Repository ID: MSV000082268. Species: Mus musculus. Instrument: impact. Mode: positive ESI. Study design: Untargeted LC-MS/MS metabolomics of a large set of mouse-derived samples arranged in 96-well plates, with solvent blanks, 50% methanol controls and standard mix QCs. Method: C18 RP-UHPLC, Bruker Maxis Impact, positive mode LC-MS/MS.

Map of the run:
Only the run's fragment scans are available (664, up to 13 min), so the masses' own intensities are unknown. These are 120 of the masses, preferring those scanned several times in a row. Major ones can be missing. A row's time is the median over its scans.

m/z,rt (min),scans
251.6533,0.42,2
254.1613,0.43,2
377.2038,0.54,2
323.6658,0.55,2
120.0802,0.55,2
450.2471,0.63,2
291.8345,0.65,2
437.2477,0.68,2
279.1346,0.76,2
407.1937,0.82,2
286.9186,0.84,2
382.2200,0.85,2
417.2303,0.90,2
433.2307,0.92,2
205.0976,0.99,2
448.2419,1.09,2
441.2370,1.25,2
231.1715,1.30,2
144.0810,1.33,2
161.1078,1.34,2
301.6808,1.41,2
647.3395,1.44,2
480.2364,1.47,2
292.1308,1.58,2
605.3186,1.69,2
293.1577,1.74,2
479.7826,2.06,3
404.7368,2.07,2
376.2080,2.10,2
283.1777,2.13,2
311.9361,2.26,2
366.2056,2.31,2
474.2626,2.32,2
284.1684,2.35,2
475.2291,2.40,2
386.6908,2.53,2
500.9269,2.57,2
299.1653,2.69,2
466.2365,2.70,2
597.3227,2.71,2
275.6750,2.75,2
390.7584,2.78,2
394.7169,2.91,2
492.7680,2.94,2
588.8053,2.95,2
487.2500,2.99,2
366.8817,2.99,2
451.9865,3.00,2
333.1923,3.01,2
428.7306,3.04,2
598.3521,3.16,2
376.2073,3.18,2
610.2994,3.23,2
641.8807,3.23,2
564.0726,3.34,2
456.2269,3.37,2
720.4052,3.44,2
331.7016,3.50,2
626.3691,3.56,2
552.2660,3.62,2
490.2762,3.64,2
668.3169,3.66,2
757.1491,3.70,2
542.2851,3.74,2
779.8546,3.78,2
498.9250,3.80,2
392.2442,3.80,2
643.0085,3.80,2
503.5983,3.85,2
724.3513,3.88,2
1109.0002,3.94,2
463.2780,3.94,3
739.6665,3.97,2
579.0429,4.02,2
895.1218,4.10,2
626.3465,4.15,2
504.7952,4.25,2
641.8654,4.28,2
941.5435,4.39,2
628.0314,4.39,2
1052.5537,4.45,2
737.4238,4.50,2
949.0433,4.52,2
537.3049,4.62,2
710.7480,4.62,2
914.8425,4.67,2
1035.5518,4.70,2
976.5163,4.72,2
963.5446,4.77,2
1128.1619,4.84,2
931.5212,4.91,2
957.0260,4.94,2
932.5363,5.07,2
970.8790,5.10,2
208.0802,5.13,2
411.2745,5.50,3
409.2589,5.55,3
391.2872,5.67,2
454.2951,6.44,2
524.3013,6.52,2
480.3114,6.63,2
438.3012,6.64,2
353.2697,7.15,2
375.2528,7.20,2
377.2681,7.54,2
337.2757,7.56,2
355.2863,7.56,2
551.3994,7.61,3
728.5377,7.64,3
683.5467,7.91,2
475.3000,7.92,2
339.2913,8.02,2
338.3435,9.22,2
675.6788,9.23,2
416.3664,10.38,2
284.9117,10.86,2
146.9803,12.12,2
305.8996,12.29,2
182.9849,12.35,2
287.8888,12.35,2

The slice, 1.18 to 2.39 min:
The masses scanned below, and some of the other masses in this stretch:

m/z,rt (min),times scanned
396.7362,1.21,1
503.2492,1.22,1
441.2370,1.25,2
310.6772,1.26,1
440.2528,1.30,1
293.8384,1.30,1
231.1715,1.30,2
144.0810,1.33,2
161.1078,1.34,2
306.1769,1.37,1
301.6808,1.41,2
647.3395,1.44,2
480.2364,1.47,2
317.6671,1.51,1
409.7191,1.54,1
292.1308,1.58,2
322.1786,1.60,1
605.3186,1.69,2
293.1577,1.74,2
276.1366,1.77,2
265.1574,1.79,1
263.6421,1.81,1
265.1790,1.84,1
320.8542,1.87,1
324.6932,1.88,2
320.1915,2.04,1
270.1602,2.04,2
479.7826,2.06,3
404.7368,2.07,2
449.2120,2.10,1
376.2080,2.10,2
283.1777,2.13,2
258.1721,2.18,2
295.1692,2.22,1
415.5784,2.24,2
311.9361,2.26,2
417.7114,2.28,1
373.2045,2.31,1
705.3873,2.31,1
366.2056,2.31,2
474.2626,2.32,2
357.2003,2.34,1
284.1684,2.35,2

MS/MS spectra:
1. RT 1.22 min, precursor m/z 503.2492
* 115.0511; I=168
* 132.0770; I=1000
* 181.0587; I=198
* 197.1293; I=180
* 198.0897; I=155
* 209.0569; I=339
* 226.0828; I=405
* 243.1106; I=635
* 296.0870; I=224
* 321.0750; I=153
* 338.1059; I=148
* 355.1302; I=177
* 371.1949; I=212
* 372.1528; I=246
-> Ion C20H35N6O9+, likely [M+H]+ of C20H34N6O9; structure open. Estimated probability 0.96.
Peak assignments:
115.0511 C4H7N2O2+
132.0770 C4H10N3O2+
197.1293 C10H17N2O2+
226.0828 C9H12N3O4+
296.0870 C12H14N3O6+
338.1059 C10H18N4O9+•
372.1528 C14H22N5O7+ (loss of C6H13NO2)
Chance of each structure for C20H34N6O9 [M+H]+:
11% CC(C)CC(NC(=O)C(CCC(=O)O)NC(=O)C(CCC(N)=O)NC(=O)C(N)CC(N)=O)C(=O)O (in silico)
5% CCC(C)C(NC(=O)C(CCC(=O)O)NC(=O)C(CCC(N)=O)NC(=O)C(N)CC(N)=O)C(=O)O (in silico)
84% not listed

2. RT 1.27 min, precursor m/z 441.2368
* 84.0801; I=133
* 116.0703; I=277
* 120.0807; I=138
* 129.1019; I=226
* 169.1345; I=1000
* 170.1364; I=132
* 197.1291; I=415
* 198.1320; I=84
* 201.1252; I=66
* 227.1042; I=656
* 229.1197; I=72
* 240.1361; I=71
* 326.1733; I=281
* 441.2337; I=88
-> Ion C20H33N4O7+, likely [M+H]+ of C20H32N4O7; structure open. Estimated probability 0.95.
Peak assignments:
84.0801 C5H10N+
116.0703 C5H10NO2+
120.0807 C8H10N+
169.1345 C9H17N2O+
197.1291 C10H17N2O2+
227.1042 C13H13N3O+•
229.1197 C10H17N2O4+
441.2337 precursor
Chance of each structure for C20H32N4O7 [M+H]+:
22% CC(C)C(NC(=O)C1CCCN1)C(=O)NC(CCC(=O)O)C(=O)N1CCCC1C(=O)O (in silico)
78% not listed

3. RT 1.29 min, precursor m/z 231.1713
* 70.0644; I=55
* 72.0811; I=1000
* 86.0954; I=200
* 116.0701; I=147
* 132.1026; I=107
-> Ion C11H23N2O3+, likely [M+H]+ of C11H22N2O3; structure open. Estimated probability 0.99.
Peak assignments:
70.0644 C4H8N+ (loss of C7H15NO3)
72.0811 C4H10N+ (loss of C7H13NO3)
116.0701 C5H10NO2+ (loss of C6H13NO)
132.1026 C6H14NO2+ (loss of C5H9NO)

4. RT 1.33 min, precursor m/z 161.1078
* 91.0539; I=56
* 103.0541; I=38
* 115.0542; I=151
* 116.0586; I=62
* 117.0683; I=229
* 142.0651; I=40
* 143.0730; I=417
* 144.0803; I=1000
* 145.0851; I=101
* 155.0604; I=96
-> [M+H]+ of C10H12N2, probably Tryptamine, NCCc1c[nH]c2ccccc12. Estimated probability 0.83.
Peak assignments:
91.0539 C7H7+ (loss of C3H6N2)
115.0542 C9H7+ (loss of CH6N2)
143.0730 C10H9N+•
144.0803 C10H10N+ (loss of NH3)
Chance of each structure for C10H12N2 [M+H]+:
83% Tryptamine, NCCc1c[nH]c2ccccc12
17% not listed

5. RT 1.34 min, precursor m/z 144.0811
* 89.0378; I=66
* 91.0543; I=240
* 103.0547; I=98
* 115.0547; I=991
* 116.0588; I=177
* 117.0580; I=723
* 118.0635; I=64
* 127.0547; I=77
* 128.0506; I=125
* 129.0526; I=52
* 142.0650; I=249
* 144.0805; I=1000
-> Elutes with scan 4, and together they fit one molecule, C10H12N2, as [M+H]+ there and [M+H-NH3]+ here. So this ion is probably C10H10N+.
Peak assignments:
89.0378 C7H5+ (loss of C3H5N)
91.0543 C7H7+ (loss of C3H3N)
103.0547 C8H7+ (loss of C2H3N)
115.0547 C9H7+ (loss of CH3N)
117.0580 C8H7N+•
127.0547 C10H7+ (loss of NH3)
144.0805 precursor

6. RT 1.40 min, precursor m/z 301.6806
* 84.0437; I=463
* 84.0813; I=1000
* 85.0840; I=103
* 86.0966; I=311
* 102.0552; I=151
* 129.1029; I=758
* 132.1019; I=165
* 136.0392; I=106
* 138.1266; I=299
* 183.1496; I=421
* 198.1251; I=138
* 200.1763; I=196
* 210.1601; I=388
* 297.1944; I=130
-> Fragments with one fitting formula: 86.0966 C5H12N+, 84.0813 C5H10N+, 84.0437 C4H6NO+. Commonly read as 86.0966 (leucine or isoleucine immonium), 84.0813 (lysine or pipecolate immonium), 84.0437 (glutamate or glutamine fragment), though other structures fit.

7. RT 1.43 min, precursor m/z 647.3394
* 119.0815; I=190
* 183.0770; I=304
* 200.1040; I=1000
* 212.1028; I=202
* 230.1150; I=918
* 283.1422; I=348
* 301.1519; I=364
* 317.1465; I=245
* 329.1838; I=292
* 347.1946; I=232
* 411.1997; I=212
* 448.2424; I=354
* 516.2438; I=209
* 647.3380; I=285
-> Ion C26H47N8O11+, likely [M+H]+ of C26H46N8O11; structure open. Estimated probability 0.94.
Peak assignments:
119.0815 C4H11N2O2+
183.0770 C8H11N2O3+
200.1040 C8H14N3O3+
212.1028 C9H14N3O3+
283.1422 C13H15N8+
647.3380 precursor
Chance of each structure for C26H46N8O11 [M+H]+:
19% CC(C)CC(NC(=O)C(CO)NC(=O)C(CCC(N)=O)NC(=O)C(NC(=O)C(CCC(N)=O)NC(=O)C(C)N)C(C)O)C(=O)O (in silico)
81% not listed

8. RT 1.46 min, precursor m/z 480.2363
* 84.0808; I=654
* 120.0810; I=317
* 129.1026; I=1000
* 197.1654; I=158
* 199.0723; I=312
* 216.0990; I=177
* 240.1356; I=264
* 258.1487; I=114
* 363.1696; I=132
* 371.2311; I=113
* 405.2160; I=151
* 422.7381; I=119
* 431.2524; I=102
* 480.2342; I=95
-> Candidate ion formulas, none certain: C23H34N3O8+, score 0.15. Fragments with one fitting formula: 120.0810 C8H10N+, 84.0808 C5H10N+. Commonly read as 120.0810 (phenylalanine immonium), 84.0808 (lysine or pipecolate immonium), though other structures fit.

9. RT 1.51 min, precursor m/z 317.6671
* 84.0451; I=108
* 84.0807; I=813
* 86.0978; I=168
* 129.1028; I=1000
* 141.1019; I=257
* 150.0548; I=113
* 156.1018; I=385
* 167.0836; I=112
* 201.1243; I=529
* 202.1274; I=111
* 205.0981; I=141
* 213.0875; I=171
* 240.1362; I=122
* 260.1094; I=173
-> Fragments with one fitting formula: 84.0807 C5H10N+, 84.0451 C4H6NO+. Commonly read as 84.0807 (lysine or pipecolate immonium), though other structures fit.

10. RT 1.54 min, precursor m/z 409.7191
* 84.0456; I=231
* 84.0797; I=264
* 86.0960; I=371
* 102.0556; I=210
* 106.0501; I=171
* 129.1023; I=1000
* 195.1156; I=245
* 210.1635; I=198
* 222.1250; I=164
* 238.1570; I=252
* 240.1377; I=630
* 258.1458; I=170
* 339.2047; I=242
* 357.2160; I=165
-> Fragments with one fitting formula: 106.0501 C3H8NO3+, 102.0556 C4H8NO2+, 86.0960 C5H12N+. Commonly read as 86.0960 (leucine or isoleucine immonium), though other structures fit.

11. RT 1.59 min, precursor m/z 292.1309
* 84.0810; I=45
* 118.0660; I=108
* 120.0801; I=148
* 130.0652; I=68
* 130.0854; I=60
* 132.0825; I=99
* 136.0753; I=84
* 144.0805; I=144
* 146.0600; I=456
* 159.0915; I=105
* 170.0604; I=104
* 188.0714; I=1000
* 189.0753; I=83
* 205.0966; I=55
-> The ion is C14H18N3O4+. Estimated probability 0.99.
Peak assignments:
84.0810 C5H10N+
118.0660 C8H8N+ (loss of C6H10N2O4)
120.0801 C8H10N+ (loss of C6H8N2O4)
130.0652 C9H8N+ (loss of C5H10N2O4)
130.0854 C6H12NO2+ (loss of C8H6N2O2)
136.0753 C8H10NO+ (loss of C6H8N2O3)
144.0805 C10H10N+ (loss of C4H8N2O4)
146.0600 C9H8NO+ (loss of C5H10N2O3)
159.0915 C10H11N2+ (loss of C4H7NO4)
170.0604 C11H8NO+ (loss of C3H10N2O3)
188.0714 C11H10NO2+ (loss of C3H8N2O2)
205.0966 C11H13N2O2+ (loss of C3H5NO2)

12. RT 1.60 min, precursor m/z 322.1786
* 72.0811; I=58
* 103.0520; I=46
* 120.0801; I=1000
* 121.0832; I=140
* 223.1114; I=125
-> Best ion formula, uncertain: C16H24N3O4+. Estimated probability 0.53.
Peak assignments:
72.0811 C4H10N+
120.0801 C8H10N+
223.1114 C14H13N3+•
Chance of each structure for C16H23N3O4 [M+H]+:
12% Phe-Gly-Val, CC(C)C(NC(=O)CNC(=O)C(N)Cc1ccccc1)C(=O)O
5% Phe-Val-Gly, CC(C)C(NC(=O)C(N)Cc1ccccc1)C(=O)NCC(=O)O
83% not listed

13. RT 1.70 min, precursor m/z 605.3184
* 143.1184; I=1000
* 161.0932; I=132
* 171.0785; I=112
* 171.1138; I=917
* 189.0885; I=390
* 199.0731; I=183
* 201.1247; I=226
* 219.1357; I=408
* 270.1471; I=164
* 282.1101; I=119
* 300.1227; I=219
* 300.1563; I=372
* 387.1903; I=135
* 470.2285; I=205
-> Ion C25H45N6O11+, likely [M+H]+ of C25H44N6O11; structure open. Estimated probability 0.84.
Peak assignments:
143.1184 C7H15N2O+
171.0785 C10H9N3+•
171.1138 C8H15N2O2+
189.0885 C8H9N6+
199.0731 C9H7N6+
219.1357 C10H15N6+
300.1227 C17H18NO4+
300.1563 C13H22N3O5+
387.1903 C18H29NO8+•

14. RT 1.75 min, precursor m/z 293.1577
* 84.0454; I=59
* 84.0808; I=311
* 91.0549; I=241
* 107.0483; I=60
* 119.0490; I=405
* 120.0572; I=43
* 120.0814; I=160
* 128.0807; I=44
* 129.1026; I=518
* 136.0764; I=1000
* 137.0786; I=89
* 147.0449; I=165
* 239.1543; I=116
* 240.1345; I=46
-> Fragments with one fitting formula: 136.0764 C8H10NO+, 120.0814 C8H10N+, 91.0549 C7H7+, 84.0808 C5H10N+. Commonly read as 136.0764 (tyrosine immonium), 120.0814 (phenylalanine immonium), 91.0549 (benzyl or tropylium), though other structures fit.

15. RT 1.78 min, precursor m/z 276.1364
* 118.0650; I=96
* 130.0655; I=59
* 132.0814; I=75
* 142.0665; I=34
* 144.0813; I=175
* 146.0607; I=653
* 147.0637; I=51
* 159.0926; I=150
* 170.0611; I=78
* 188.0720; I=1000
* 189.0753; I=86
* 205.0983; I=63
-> The ion is C14H18N3O3+.

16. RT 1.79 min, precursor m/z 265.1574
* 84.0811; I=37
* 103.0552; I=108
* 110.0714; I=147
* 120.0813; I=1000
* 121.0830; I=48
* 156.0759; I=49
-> Phenylalanylvaline, CC(C)C(NC(=O)C(N)Cc1ccccc1)C(=O)O or a close isomer (C14H20N2O3, [M+H]+). Estimated probability 0.90.
Peak assignments:
103.0552 C8H7+ (loss of C6H14N2O3)
120.0813 C8H10N+ (loss of C6H11NO3)

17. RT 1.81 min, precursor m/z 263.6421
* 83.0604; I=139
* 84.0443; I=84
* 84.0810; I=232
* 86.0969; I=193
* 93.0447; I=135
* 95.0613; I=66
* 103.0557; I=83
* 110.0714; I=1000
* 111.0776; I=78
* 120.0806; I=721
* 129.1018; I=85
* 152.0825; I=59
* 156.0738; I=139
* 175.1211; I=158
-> Unknown.

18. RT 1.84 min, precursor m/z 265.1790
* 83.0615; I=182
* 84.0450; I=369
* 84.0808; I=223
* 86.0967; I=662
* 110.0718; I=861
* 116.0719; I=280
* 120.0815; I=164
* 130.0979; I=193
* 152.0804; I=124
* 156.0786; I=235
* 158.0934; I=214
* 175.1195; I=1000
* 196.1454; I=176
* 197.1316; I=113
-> Fragments with one fitting formula: 86.0967 C5H12N+, 84.0808 C5H10N+. Commonly read as 86.0967 (leucine or isoleucine immonium), 84.0808 (lysine or pipecolate immonium), though other structures fit.

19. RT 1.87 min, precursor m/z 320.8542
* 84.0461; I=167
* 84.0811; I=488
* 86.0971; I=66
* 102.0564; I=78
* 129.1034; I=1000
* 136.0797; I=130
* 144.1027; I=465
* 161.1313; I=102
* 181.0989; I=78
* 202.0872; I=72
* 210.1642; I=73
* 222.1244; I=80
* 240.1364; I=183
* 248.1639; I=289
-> Fragments with one fitting formula: 86.0971 C5H12N+, 84.0811 C5H10N+. Commonly read as 84.0811 (lysine or pipecolate immonium), though other structures fit.

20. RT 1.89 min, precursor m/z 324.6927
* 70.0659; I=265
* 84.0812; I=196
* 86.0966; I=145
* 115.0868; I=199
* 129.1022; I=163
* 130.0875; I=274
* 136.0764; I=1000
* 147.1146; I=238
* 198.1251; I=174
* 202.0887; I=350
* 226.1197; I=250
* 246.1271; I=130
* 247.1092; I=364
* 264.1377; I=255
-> Fragments with one fitting formula: 115.0868 C5H11N2O+, 86.0966 C5H12N+, 84.0812 C5H10N+, 70.0659 C4H8N+. Commonly read as 84.0812 (lysine or pipecolate immonium), 70.0659 (proline immonium), though other structures fit.

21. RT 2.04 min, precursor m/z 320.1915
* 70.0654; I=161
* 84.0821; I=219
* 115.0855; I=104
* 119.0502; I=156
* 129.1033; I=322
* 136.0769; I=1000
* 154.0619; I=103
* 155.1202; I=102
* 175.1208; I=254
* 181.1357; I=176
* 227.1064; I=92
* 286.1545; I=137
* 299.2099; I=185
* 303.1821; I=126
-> Fragments with one fitting formula: 70.0654 C4H8N+. Commonly read as 70.0654 (proline immonium), though other structures fit.

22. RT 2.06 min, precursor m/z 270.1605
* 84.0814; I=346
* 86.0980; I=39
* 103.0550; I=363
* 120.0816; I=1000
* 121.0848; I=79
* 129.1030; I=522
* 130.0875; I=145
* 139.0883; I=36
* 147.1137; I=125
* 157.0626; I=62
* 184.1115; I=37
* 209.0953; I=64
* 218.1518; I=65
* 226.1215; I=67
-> Fragments with one fitting formula: 120.0816 C8H10N+, 103.0550 C8H7+, 84.0814 C5H10N+. Commonly read as 120.0816 (phenylalanine immonium), 84.0814 (lysine or pipecolate immonium), though other structures fit.

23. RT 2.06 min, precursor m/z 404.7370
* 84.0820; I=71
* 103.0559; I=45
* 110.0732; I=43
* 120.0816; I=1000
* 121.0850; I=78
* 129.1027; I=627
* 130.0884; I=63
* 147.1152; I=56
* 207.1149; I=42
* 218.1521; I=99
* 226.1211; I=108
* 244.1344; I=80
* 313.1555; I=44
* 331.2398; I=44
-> Fragments with one fitting formula: 120.0816 C8H10N+. Commonly read as 120.0816 (phenylalanine immonium), though other structures fit.

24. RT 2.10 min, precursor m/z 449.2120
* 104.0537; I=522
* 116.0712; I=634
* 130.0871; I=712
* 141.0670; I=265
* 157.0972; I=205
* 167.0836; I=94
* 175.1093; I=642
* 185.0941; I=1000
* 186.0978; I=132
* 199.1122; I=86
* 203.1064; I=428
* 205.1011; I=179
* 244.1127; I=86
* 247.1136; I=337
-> [M+H]+ of C18H32N4O7S; a weak lead is CSCCC(NC(=O)C(NC(=O)C(N)C(C)O)C(C)O)C(=O)N1CCCC1C(=O)O or something close to it. Estimated probability 0.59.
Peak assignments:
104.0537 C4H10NS+
116.0712 C5H10NO2+
130.0871 C6H12NO2+
157.0972 C7H13N2O2+
185.0941 C11H11N3+•
199.1122 C14H15O+
203.1064 C13H15O2+

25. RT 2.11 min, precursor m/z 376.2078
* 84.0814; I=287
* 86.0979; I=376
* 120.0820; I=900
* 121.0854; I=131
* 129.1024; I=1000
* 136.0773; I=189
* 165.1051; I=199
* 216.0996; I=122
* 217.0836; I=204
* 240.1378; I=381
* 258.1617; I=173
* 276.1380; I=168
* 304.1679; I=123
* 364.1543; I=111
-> Fragments with one fitting formula: 84.0814 C5H10N+. Commonly read as 84.0814 (lysine or pipecolate immonium), though other structures fit.

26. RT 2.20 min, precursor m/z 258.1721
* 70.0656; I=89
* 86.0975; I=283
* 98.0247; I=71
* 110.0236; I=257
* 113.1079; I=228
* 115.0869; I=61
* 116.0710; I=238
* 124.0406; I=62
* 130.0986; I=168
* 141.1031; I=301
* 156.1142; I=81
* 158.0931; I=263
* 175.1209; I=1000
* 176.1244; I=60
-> Best ion formula, uncertain: C13H24NO4+. The call may need more than this one scan. Estimated probability 0.62.
Peak assignments:
70.0656 C4H8N+ (loss of C9H16O4)
98.0247 C4H4NO2+ (loss of C9H20O2)
110.0236 C5H4NO2+
116.0710 C5H10NO2+ (loss of C8H14O2)
Chance of each structure for C13H23NO4 [M+H]+:
22% 4-oxo-4-(2,2,6,6-tetramethylpiperidin-4-yl)oxybutanoic acid, CC1(C)CC(OC(=O)CCC(=O)O)CC(C)(C)N1
78% not listed

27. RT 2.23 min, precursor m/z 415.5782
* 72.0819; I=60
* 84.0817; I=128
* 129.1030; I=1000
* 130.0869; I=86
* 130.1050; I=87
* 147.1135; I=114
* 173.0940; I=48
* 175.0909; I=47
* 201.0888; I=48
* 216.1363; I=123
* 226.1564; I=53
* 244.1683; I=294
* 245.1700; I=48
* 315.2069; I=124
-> Fragments with one fitting formula: 130.0869 C6H12NO2+, 84.0817 C5H10N+.

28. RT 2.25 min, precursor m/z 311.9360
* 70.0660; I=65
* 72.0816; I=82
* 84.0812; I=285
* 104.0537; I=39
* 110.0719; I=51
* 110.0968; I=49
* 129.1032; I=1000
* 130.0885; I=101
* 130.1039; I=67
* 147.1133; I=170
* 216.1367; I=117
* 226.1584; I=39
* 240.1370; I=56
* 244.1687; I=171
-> Fragments with one fitting formula: 84.0812 C5H10N+, 72.0816 C4H10N+, 70.0660 C4H8N+. Commonly read as 84.0812 (lysine or pipecolate immonium), though other structures fit.

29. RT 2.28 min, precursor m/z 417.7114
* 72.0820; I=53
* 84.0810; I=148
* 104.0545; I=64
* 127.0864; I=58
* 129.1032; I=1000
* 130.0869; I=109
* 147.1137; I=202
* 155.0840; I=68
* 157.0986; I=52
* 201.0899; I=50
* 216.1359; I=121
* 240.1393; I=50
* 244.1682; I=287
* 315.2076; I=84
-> Fragments with one fitting formula: 130.0869 C6H12NO2+, 84.0810 C5H10N+.

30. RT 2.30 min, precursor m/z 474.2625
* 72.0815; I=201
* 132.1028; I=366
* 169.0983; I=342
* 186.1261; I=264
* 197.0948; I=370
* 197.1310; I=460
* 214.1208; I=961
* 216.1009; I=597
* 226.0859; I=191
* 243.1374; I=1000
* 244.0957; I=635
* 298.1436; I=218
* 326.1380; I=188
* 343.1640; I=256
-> Candidate ion formulas, none certain: C23H41NO7P+, score 0.16. Fragments with one fitting formula: 132.1028 C6H14NO2+, 72.0815 C4H10N+.

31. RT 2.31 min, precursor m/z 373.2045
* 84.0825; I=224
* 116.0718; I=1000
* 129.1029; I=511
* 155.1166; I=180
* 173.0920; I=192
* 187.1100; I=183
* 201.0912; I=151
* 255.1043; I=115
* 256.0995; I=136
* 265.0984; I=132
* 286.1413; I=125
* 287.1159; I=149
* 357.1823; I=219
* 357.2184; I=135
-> Fragments with one fitting formula: 173.0920 C7H13N2O3+.

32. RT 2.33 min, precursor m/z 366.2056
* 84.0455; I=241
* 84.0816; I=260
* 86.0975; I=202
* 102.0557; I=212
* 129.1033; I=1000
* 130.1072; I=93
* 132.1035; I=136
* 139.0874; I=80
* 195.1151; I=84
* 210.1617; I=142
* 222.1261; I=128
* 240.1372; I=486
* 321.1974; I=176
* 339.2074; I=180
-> Best ion formula, uncertain: C18H28N3O5+. A better scan would help confirm this. Estimated probability 0.54.
Peak assignments:
84.0816 C5H10N+
86.0975 C5H12N+
102.0557 C4H8NO2+
139.0874 C7H11N2O+
222.1261 C13H18O3+•
240.1372 C16H18NO+

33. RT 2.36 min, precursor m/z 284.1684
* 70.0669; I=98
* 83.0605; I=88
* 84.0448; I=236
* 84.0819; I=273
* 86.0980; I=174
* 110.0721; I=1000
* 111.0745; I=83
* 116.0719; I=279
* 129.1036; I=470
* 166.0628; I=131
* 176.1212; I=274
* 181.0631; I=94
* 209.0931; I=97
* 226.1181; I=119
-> Fragments with one fitting formula: 84.0448 C4H6NO+, 83.0605 C4H7N2+. Commonly read as 84.0448 (glutamate or glutamine fragment), though other structures fit.

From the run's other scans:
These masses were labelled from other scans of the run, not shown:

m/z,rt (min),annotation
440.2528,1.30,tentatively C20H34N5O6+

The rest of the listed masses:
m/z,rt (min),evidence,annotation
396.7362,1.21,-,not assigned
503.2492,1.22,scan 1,probably C20H34N6O9 [M+H]+
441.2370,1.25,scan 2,probably C20H32N4O7 [M+H]+
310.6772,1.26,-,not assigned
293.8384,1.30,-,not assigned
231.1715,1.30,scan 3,probably C11H22N2O3 [M+H]+
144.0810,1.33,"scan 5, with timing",probably [M+H-NH3]+ of the molecule that gives 161.1078 (likely Tryptamine)
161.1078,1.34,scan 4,"likely Tryptamine, C10H12N2 [M+H]+"
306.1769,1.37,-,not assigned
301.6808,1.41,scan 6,not assigned
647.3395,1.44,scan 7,probably C26H46N8O11 [M+H]+
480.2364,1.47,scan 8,not assigned
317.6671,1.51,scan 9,not assigned
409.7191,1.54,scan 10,not assigned
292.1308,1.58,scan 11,C14H18N3O4+
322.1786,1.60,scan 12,tentatively C16H24N3O4+
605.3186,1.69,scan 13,probably C25H44N6O11 [M+H]+
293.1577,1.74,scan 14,not assigned
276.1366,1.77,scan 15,probably C14H18N3O3+
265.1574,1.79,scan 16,"Phenylalanylvaline or an isomer, C14H20N2O3 [M+H]+"
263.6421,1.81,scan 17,not assigned
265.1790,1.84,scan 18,not assigned
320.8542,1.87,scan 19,not assigned
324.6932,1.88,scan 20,not assigned
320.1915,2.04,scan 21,not assigned
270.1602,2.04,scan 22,not assigned
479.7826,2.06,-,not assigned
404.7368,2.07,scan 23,not assigned
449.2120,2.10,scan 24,"tentatively CSCCC(NC(=O)C(NC(=O)C(N)C(C)O)C(C)O)C(=O)N1CCCC1C(=O)O or an isomer, C18H32N4O7S [M+H]+"
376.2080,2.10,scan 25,not assigned
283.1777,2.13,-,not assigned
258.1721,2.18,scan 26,tentatively C13H24NO4+
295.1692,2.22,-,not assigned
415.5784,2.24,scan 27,not assigned
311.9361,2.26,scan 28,not assigned
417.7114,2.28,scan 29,not assigned
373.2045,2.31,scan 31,not assigned
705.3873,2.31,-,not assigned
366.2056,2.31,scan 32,tentatively C18H28N3O5+
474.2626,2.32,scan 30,not assigned
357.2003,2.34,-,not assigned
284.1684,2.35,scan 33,not assigned

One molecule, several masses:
- At 1.34 min, 2 masses probably come from one molecule, likely Tryptamine (C10H12N2): 161.1078 [M+H]+ and 144.0810 [M+H-NH3]+.